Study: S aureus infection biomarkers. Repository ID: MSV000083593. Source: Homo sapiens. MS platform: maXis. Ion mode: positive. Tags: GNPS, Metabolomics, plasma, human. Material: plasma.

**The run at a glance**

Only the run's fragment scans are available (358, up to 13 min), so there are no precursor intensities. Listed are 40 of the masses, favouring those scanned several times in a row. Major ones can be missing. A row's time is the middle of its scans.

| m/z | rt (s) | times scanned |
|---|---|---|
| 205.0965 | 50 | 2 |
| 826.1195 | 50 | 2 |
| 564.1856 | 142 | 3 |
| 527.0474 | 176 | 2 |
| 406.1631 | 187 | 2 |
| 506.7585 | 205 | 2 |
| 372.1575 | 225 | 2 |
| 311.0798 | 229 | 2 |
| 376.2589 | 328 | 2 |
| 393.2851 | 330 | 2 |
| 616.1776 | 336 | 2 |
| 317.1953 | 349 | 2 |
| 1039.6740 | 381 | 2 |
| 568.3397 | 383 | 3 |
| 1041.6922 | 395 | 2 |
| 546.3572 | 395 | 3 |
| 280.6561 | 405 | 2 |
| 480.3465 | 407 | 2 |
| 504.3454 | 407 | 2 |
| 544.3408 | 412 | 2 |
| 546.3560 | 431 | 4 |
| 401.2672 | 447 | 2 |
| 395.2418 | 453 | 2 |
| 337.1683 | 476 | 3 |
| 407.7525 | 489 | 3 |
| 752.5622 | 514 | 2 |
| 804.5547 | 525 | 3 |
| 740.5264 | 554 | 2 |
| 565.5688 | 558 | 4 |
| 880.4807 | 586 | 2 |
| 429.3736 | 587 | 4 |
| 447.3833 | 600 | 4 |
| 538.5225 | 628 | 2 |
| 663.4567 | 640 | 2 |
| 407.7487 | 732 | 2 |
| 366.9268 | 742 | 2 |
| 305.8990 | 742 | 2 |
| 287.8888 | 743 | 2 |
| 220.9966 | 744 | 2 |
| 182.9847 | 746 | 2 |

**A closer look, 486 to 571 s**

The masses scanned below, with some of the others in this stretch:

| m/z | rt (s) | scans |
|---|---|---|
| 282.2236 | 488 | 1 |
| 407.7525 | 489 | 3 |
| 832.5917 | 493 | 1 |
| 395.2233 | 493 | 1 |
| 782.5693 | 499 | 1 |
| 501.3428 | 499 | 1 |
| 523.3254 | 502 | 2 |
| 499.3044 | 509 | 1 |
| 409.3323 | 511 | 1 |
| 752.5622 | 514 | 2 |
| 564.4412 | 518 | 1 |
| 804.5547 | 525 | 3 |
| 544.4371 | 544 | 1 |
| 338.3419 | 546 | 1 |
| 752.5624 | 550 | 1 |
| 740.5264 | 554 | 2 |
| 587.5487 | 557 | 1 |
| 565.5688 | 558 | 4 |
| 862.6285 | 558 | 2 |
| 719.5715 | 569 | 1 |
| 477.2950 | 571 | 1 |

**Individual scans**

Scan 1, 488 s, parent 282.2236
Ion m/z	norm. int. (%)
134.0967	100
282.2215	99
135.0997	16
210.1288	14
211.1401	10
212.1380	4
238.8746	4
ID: Ion C20H28N+, likely [M+H]+ of C20H27N; structure open. Estimated probability 0.91. Likely class: Benzene and substituted derivatives. A better scan would help confirm this.
Fragment ions:
  134.0967 C9H12N+
  210.1288 C15H16N+ (C5H12 lost)
  282.2215 precursor
Chance of each structure for C20H27N [M+H]+:
  N-phenyl-4-(2,4,4-trimethylpentan-2-yl)aniline, CC(C)(C)CC(C)(C)c1ccc(Nc2ccccc2)cc1, p=29%
  DBDPA, CC(C)(C)c1ccc(Nc2ccc(C(C)(C)C)cc2)cc1, p=3%
  none of these, p=68%

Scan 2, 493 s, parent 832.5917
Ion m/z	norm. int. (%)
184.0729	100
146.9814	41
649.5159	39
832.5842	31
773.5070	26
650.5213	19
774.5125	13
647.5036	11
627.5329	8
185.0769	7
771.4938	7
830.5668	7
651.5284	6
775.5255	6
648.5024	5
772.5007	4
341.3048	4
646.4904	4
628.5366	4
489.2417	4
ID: Tentative composition C46H84NNaO8P+. Estimated probability 0.61. Likely class: Glycerophospholipids.
Fragment ions:
  146.9814 C2H5NaO4P+
  773.5070 C43H75NaO8P+ (C3H9N lost)
  775.5255 C43H77NaO8P+ (C3H7N lost)
  832.5842 precursor

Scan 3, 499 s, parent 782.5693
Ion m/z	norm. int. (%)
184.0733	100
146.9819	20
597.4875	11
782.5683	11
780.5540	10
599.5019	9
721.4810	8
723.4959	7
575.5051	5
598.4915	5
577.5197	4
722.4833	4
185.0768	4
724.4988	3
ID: Tentative composition C42H82NNaO8P+. Estimated probability 0.86. Likely class: Glycerophospholipids.
Fragment ions:
  146.9819 C2H5NaO4P+
  723.4959 C39H73NaO8P+ (C3H9N lost)
  782.5683 precursor

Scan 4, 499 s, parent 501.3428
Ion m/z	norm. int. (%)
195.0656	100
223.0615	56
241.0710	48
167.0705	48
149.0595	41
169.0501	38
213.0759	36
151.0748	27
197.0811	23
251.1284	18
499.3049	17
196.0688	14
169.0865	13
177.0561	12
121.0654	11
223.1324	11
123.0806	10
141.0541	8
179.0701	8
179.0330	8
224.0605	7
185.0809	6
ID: Tentative composition C27H49O8+. This ion alone may not settle the call. Estimated probability 0.82.
Fragment ions:
  121.0654 C8H9O+
  123.0806 C8H11O+
  141.0541 C7H9O3+
  149.0595 C9H9O2+
  151.0748 C9H11O2+
  167.0705 C9H11O3+
  169.0501 C8H9O4+
  169.0865 C9H13O3+
  177.0561 C10H9O3+
  179.0330 C9H7O4+
  179.0701 C10H11O3+
  185.0809 C9H13O4+
  195.0656 C10H11O4+
  197.0811 C10H13O4+
  213.0759 C10H13O5+
  223.0615 C11H11O5+
  223.1324 C13H19O3+
  241.0710 C11H13O6+
  251.1284 C14H19O4+

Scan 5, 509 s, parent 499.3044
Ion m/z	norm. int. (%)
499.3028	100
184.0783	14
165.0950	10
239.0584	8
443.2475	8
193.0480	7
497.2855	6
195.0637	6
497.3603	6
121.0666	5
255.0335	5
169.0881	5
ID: Tentative composition C28H44NaO6+. A better scan would help confirm this.

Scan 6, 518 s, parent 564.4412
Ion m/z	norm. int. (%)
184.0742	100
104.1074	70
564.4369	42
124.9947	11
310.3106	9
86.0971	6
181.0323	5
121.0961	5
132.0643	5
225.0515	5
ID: A weak lead: LPC O-22:1, C30H62NO6P, [M+H]+. Estimated probability 0.90.
Fragment ions:
  86.0971 C5H12N+
  104.1074 C5H14NO+
  132.0643 C5H10NO3+
  225.0515 C7H14O6P+
  310.3106 C20H40NO+
  564.4369 precursor

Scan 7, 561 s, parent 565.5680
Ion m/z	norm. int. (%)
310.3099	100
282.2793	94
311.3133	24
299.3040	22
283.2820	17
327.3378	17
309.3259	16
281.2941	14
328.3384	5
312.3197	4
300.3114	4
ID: Likely N-[2-(hexadecanoylamino)ethyl]octadecanamide, CCCCCCCCCCCCCCCCCC(=O)NCCNC(=O)CCCCCCCCCCCCCCC or a close isomer (C36H72N2O2, [M+H]+). Estimated probability 0.73. Likely class: Fatty Acyls.
Fragment ions:
  281.2941 C18H37N2+
  282.2793 C18H36NO+
  299.3040 C18H39N2O+
  309.3259 C20H41N2+
  310.3099 C20H40NO+
  327.3378 C20H43N2O+

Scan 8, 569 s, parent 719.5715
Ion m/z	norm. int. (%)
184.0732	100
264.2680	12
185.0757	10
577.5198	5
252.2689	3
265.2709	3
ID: Ion C39H80N2O7P+, likely [M+H]+ of C39H79N2O7P; structure open. Estimated probability 0.88.
Fragment ions:
  264.2680 C18H34N+

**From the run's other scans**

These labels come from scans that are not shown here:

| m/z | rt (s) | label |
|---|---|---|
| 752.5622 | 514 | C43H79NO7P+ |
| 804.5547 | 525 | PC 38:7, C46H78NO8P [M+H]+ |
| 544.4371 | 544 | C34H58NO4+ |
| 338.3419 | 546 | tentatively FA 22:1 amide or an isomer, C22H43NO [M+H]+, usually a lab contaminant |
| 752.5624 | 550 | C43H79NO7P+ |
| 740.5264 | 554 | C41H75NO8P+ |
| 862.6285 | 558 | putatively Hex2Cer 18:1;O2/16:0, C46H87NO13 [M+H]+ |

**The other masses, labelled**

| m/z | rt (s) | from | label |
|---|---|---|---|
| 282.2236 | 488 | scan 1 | probably C20H27N [M+H]+ |
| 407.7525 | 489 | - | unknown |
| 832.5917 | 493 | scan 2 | tentatively C46H84NNaO8P+ |
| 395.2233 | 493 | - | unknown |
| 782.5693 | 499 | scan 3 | tentatively C42H82NNaO8P+ |
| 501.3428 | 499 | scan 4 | tentatively C27H49O8+ |
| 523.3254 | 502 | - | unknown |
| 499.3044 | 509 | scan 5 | tentatively C28H44NaO6+ |
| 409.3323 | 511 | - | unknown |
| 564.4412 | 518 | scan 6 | tentatively LPC O-22:1, C30H62NO6P [M+H]+ |
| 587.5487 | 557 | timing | probably [M+Na]+ of the molecule that gives 565.5688 (likely N-[2-(hexadecanoylamino)ethyl]octadecanamide or an isomer), usually a lab contaminant |
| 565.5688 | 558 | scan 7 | likely N-[2-(hexadecanoylamino)ethyl]octadecanamide or an isomer, C36H72N2O2 [M+H]+, usually a lab contaminant |
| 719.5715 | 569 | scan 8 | probably C39H79N2O7P [M+H]+ |
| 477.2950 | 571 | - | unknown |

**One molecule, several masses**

- At 558 s, 2 masses probably come from one molecule, likely N-[2-(hexadecanoylamino)ethyl]octadecanamide or an isomer (C36H72N2O2), usually a lab contaminant: 565.5688 [M+H]+ and 587.5487 [M+Na]+.